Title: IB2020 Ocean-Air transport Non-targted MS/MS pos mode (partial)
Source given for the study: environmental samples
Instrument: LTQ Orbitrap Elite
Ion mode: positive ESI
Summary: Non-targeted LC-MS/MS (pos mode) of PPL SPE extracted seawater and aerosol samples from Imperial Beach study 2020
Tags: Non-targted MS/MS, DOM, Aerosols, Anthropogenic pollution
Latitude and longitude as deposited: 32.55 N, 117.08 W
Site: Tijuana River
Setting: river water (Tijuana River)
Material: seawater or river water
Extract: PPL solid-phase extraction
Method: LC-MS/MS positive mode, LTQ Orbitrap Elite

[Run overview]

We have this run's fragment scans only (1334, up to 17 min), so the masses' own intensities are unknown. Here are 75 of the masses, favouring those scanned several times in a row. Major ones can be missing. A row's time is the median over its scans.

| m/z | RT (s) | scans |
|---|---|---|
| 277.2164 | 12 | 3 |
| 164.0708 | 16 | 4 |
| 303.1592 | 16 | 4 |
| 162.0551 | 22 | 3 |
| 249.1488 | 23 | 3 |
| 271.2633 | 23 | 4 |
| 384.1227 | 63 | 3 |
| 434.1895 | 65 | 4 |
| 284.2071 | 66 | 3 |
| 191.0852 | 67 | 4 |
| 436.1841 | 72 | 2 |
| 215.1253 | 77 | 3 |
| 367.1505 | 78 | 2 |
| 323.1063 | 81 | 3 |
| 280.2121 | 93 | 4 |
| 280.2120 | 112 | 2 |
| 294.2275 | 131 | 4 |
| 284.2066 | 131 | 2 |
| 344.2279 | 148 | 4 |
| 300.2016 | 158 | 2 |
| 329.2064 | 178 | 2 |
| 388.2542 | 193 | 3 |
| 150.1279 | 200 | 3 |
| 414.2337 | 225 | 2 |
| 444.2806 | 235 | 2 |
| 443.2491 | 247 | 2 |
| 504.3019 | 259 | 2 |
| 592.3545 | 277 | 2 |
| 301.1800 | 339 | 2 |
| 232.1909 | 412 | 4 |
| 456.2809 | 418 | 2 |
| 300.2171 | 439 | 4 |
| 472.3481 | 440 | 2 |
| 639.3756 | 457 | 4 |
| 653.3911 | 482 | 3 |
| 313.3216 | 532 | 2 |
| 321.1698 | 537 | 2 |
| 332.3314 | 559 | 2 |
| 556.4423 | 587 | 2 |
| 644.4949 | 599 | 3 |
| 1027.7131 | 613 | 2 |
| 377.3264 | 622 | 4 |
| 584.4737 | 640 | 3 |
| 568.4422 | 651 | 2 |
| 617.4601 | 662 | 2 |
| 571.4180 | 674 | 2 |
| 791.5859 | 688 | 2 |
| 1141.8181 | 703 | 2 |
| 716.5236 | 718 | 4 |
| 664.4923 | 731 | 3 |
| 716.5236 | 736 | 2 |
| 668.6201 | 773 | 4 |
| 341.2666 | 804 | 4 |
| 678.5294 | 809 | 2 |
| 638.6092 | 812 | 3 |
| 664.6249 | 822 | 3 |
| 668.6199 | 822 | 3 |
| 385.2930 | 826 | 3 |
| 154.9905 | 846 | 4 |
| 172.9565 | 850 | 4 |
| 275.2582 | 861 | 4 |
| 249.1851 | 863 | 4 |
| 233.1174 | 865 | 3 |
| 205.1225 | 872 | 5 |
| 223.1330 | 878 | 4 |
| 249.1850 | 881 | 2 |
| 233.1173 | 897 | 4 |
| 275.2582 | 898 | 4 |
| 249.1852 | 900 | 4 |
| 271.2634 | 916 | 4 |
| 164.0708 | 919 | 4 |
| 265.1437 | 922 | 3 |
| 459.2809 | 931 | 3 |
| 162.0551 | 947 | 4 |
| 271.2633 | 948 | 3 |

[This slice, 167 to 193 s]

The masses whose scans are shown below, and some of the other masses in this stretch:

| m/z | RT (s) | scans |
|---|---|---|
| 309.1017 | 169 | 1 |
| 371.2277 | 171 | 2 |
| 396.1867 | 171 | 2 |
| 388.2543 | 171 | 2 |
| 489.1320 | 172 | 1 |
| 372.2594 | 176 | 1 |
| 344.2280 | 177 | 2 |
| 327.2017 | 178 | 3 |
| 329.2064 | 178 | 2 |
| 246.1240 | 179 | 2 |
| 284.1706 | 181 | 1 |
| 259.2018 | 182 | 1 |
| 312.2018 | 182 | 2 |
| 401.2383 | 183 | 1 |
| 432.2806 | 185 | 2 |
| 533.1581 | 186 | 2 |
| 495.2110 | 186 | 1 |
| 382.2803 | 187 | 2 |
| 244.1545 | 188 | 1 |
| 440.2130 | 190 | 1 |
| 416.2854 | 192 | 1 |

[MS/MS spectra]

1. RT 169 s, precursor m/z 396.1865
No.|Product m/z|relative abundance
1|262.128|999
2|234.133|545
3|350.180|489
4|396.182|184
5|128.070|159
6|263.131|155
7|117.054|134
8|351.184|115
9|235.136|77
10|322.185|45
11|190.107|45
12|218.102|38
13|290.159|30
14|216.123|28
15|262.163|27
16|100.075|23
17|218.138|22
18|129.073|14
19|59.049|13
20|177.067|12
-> Ion formula C16H30NO10+; adduct and structure open. Confidence 0.99. Class: Carboxylic acids and derivatives.
Peak formulas, by exact mass:
117.054 C5H9O3+
128.070 C6H10NO2+
190.107 C8H16NO4+
234.133 C10H20NO5+ loss of C6H10O5
262.128 C11H20NO6+ loss of C5H10O4
322.185 C14H28NO7+ loss of C2H2O3
350.180 C15H28NO8+ loss of CH2O2
396.182 C16H30NO10+ (precursor)

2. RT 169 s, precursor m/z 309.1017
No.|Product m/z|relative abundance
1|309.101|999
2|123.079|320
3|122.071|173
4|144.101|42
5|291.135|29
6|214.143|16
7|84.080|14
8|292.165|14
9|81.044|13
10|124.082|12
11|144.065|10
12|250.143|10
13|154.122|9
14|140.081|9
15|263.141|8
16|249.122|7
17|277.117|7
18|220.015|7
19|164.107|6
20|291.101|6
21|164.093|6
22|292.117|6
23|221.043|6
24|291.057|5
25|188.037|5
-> Best ion formula, uncertain: C13H17N4O3S+. Confidence 0.66.
Possible structures (probability):
30% cycotiamine, CC(=C1CCOC(=O)S1)N(C=O)Cc1cnc(C)nc1N as [M+H]+
6% Cc1ncc(C[n+]2csc(CCOC(=O)O)c2C)c(N)n1 as [M]+ (in silico)
64% none of these
Peak formulas, by exact mass:
84.080 C5H10N+
122.071 C6H8N3+ loss of C7H9NO3S
123.079 C6H9N3+•
144.101 C7H14NO2+ loss of C6H3N3OS
309.101 C13H17N4O3S+ (precursor)

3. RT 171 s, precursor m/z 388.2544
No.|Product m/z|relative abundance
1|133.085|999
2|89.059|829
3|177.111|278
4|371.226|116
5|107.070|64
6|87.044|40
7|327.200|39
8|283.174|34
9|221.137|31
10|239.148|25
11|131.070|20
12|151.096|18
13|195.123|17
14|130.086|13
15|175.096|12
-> Likely Octaethylene glycol, OCCOCCOCCOCCOCCOCCOCCOCCO (C16H34O9, [M+NH4]+). Confidence 0.89. Class: Organooxygen compounds.
Possible structures for C16H34O9 [M+NH4]+ (probability):
89% Octaethylene glycol, OCCOCCOCCOCCOCCOCCOCCOCCO
11% none of these
Peak formulas, by exact mass:
87.044 C4H7O2+
89.059 C4H9O2+ from *CCOCCO
107.070 C4H11O3+ from *OCCOCCO
133.085 C6H13O3+ from *CCOCCOCCO
177.111 C8H17O4+ from *CCOCCOCCOCCO
371.226 C16H35O9+ loss of NH3

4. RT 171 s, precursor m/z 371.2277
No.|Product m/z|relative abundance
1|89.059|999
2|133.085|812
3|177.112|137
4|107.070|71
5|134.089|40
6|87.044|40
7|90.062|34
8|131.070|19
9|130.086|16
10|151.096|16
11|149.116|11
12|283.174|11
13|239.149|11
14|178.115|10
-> Octaethylene glycol, OCCOCCOCCOCCOCCOCCOCCOCCO or a close isomer (C16H34O9, [M+H]+). Confidence 0.93. Class: Organooxygen compounds.
Possible structures for C16H34O9 [M+H]+ (probability):
46% Octaethylene glycol, OCCOCCOCCOCCOCCOCCOCCOCCO
54% none of these
Peak formulas, by exact mass:
89.059 C4H9O2+
107.070 C4H11O3+
133.085 C6H13O3+
177.112 C8H17O4+ loss of C8H18O5

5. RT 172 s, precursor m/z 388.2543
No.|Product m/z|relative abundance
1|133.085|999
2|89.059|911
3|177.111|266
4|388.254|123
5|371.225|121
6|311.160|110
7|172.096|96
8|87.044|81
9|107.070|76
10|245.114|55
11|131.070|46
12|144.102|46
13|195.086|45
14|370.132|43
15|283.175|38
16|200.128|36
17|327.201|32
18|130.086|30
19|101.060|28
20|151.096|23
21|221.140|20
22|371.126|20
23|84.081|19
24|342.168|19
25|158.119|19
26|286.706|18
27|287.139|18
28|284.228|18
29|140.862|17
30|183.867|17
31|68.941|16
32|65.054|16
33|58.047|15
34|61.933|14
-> Likely Octaethylene glycol, OCCOCCOCCOCCOCCOCCOCCOCCO (C16H34O9, [M+NH4]+). Confidence 0.87. Class: Organooxygen compounds.
Possible structures for C16H34O9 [M+NH4]+ (probability):
87% Octaethylene glycol, OCCOCCOCCOCCOCCOCCOCCOCCO
13% none of these
Peak formulas, by exact mass:
87.044 C4H7O2+
89.059 C4H9O2+ from *CCOCCO
107.070 C4H11O3+ from *OCCOCCO
131.070 C6H11O3+
133.085 C6H13O3+ from *CCOCCOCCO
172.096 C8H14NO3+
177.111 C8H17O4+ from *CCOCCOCCOCCO
195.086 C7H15O6+
371.225 C16H35O9+ loss of NH3
388.254 C16H38NO9+ (precursor)

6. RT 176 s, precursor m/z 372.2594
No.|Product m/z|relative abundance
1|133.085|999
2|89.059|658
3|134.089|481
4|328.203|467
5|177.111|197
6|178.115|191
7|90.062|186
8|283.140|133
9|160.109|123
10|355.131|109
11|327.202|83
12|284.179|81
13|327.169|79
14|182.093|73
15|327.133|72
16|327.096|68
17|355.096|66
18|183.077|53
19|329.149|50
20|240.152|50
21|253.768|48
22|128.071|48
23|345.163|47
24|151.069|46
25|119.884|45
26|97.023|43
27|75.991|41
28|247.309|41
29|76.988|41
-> [M+NH4]+ of C16H34O8; best candidate, uncertain: CCOCCOCCOCCOCCOCCOCCOCCO. Confidence 0.53. Class: Organooxygen compounds.
Possible structures for C16H34O8 [M+NH4]+ (probability):
53% CCOCCOCCOCCOCCOCCOCCOCCO
4% OCCOCCOCCOCCCCOCCOCCOCCO
43% none of these
Peak formulas, by exact mass:
89.059 C4H9O2+
133.085 C6H13O3+
177.111 C8H17O4+

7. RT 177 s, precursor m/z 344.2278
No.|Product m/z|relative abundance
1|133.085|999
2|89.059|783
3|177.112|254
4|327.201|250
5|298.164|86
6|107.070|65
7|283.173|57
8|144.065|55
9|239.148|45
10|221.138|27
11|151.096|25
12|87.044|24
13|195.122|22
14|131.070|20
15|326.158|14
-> Best structure, with high confidence: heptaethylene glycol, OCCOCCOCCOCCOCCOCCOCCO (C14H30O8, [M+NH4]+). Confidence 0.95. Class: Organooxygen compounds.
Possible structures for C14H30O8 [M+NH4]+ (probability):
95% heptaethylene glycol, OCCOCCOCCOCCOCCOCCOCCO
5% none of these
Peak formulas, by exact mass:
89.059 C4H9O2+ from *CCOCCO
107.070 C4H11O3+ from *OCCOCCO
133.085 C6H13O3+ from *CCOCCOCCO
177.112 C8H17O4+ from *CCOCCOCCOCCO
239.148 C10H23O6+ from *OCCOCCOCCOCCOCCO
283.173 C12H27O7+ from *OCCOCCOCCOCCOCCOCCO
327.201 C14H31O8+ loss of NH3

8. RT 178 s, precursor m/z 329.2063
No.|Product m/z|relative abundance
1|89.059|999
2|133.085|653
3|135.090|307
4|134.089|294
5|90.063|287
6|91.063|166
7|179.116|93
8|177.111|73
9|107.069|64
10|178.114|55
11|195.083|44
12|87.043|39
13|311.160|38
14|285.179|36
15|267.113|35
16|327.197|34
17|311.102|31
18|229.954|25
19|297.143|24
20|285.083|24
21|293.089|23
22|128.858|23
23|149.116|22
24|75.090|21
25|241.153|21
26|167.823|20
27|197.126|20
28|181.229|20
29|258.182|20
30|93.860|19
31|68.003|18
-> Best ion formula, uncertain: C16H29N2O5+. A better scan would help confirm this. Confidence 0.76.
Possible structures for C16H28N2O5 [M+H]+ (probability):
10% C[N+](C)(C)CC(CC(=O)[O-])OC(=O)CCC(=O)N1CCCCC1 (in silico)
90% none of these
Peak formulas, by exact mass:
89.059 C4H9O2+
107.069 C4H11O3+
133.085 C6H13O3+ loss of C10H16N2O2
177.111 C8H17O4+ loss of C8H12N2O
179.116 C10H15N2O+ loss of C6H14O4

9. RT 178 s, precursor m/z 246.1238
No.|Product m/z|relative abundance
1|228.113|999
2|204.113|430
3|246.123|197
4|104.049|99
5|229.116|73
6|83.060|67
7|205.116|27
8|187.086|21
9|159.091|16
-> C13H15N3O2, seen as [M+H]+. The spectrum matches 4-Acetamidoantipyrine, c1cccc(-n2c(=O)c(NC(C)=O)c(C)n2C)c1 (MSI level 2). Compound class: Azoles.
Peak formulas, by exact mass:
83.060 C4H7N2+ loss of C9H9NO2
104.049 C7H6N+ loss of C6H10N2O2
159.091 C10H11N2+ loss of C3H5NO2
187.086 C11H11N2O+ from *c1c(C)n(C)n(-c2ccccc2)c1=O
204.113 C11H14N3O+ loss of C2H2O
228.113 C13H14N3O+ loss of H2O
246.123 C13H16N3O2+ (precursor)

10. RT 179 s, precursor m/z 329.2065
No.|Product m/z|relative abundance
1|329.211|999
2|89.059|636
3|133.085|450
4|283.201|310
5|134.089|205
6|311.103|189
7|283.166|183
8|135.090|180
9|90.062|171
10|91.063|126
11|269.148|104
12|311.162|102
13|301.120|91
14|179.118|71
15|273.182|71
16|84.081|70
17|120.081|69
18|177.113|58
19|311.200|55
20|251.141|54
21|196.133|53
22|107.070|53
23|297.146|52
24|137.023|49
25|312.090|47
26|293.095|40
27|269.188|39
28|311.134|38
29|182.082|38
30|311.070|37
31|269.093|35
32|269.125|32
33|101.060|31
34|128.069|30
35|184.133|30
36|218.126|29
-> Small ions: 133.085 C6H13O3+, 89.059 C4H9O2+, 84.081 C5H10N+. Ranked ion formulas (unconfirmed): C16H29N2O5+, score 0.16.

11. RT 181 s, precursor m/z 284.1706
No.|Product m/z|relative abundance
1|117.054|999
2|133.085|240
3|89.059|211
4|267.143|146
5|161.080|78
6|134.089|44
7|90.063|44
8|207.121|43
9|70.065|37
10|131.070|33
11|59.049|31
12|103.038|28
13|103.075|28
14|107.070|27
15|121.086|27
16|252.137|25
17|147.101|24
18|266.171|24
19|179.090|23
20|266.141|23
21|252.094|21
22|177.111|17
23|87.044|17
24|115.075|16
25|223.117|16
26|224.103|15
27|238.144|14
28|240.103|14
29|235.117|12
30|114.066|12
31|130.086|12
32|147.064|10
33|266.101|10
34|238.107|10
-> [M+NH4]+ of C11H22O7; best candidate, uncertain: COC(=O)COCCOCCOCCOCCO. Confidence 0.68. Class: Carboxylic acids and derivatives.
Possible structures for C11H22O7 [M+NH4]+ (probability):
68% COC(=O)COCCOCCOCCOCCO
32% none of these
Peak formulas, by exact mass:
89.059 C4H9O2+ loss of C7H17NO5
117.054 C5H9O3+
133.085 C6H13O3+ loss of C5H13NO4
207.121 C9H19O5+ loss of C2H7NO2
267.143 C11H23O7+ loss of NH3

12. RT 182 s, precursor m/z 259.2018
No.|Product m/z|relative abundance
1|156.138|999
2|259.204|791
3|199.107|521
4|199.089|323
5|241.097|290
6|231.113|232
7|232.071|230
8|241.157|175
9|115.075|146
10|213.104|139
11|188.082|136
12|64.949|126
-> Best ion formula, uncertain: C13H27N2O3+.

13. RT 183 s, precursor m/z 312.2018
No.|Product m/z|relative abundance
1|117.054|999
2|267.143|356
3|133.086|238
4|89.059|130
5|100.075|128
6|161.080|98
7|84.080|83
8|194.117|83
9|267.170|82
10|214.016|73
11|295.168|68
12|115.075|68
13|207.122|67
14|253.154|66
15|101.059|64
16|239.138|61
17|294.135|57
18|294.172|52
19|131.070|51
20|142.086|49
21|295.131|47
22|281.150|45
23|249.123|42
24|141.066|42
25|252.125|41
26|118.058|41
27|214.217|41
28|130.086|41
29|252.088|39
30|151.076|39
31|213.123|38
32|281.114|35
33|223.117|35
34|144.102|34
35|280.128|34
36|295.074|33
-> Likely formula C13H26O7 ([M+NH4]+, ion C13H30NO7+). Confidence 0.84.
Possible structures for C13H26O7 [M+NH4]+ (probability):
8% CCOCCOCCOCCOCCOCC(=O)OC
7% CCOC(=O)CCOCCOCCOCCOCCO
85% none of these
Peak formulas, by exact mass:
89.059 C4H9O2+
101.059 C5H9O2+
115.075 C6H11O2+
117.054 C5H9O3+
131.070 C6H11O3+
133.086 C6H13O3+ loss of C7H17NO4
161.080 C7H13O4+
194.117 C11H16NO2+
207.122 C9H19O5+ loss of C4H11NO2
267.143 C11H23O7+ loss of C2H7N

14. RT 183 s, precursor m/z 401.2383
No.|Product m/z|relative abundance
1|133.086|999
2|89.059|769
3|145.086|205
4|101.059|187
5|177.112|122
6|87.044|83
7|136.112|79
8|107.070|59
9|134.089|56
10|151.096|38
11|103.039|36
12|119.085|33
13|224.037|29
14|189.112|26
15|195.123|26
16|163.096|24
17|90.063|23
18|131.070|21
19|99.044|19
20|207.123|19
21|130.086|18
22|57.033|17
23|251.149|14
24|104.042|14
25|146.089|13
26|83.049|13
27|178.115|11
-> Likely formula C17H36O10 ([M+H]+, ion C17H37O10+). Confidence 0.98.
Possible structures for C17H36O10 [M+H]+ (probability):
8% OCCOCCOCCOCCOCC(O)COCCOCCOCCO (in silico)
3% OCCOCCOCCOCCOCC(CO)OCCOCCOCCO (in silico)
89% none of these
Peak formulas, by exact mass:
87.044 C4H7O2+
89.059 C4H9O2+
101.059 C5H9O2+
107.070 C4H11O3+
133.086 C6H13O3+
145.086 C7H13O3+
177.112 C8H17O4+

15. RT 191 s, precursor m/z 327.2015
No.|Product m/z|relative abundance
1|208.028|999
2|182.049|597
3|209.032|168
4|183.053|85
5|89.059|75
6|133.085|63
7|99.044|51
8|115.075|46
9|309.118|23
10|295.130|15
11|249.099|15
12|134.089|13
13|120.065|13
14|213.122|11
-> Best ion formula, uncertain: C14H31O8+. A better scan would help confirm this. Some main peaks are unassigned, so the spectrum may be mixed.

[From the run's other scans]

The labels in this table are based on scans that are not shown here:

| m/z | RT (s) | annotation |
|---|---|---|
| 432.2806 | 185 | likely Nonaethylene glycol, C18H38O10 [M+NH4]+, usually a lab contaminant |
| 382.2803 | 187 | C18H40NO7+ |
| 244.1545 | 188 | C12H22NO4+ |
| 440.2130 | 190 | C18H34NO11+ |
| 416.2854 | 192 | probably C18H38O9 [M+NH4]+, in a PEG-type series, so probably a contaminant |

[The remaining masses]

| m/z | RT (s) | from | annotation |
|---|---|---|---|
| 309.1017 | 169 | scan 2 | tentatively C13H17N4O3S+ |
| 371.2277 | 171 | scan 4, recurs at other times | Octaethylene glycol or an isomer, C16H34O9 [M+H]+, usually a lab contaminant (perhaps background, or a peak's tail) |
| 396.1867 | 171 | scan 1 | C16H30NO10+ |
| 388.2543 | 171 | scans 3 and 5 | likely Octaethylene glycol, C16H34O9 [M+NH4]+, usually a lab contaminant |
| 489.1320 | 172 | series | likely an ethoxylated polymer, one of a series with steps of C2H4O |
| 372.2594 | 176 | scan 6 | tentatively CCOCCOCCOCCOCCOCCOCCOCCO, C16H34O8 [M+NH4]+, usually a lab contaminant |
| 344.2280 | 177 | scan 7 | heptaethylene glycol, C14H30O8 [M+NH4]+, usually a lab contaminant |
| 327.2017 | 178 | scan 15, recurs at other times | tentatively C14H31O8+ (the spectrum may be mixed) (perhaps background, or a peak's tail) |
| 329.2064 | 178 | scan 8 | tentatively C16H29N2O5+ |
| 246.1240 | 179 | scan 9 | putatively 4-Acetamidoantipyrine, C13H15N3O2 [M+H]+ |
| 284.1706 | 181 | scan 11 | tentatively COC(=O)COCCOCCOCCOCCO, C11H22O7 [M+NH4]+, usually a lab contaminant |
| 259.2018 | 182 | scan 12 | tentatively C13H27N2O3+ |
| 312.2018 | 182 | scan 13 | probably C13H26O7 [M+NH4]+, in a PEG-type series, so probably a contaminant |
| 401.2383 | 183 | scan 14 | probably C17H36O10 [M+H]+ |
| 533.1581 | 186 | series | likely an ethoxylated polymer, one of a series with steps of C2H4O |
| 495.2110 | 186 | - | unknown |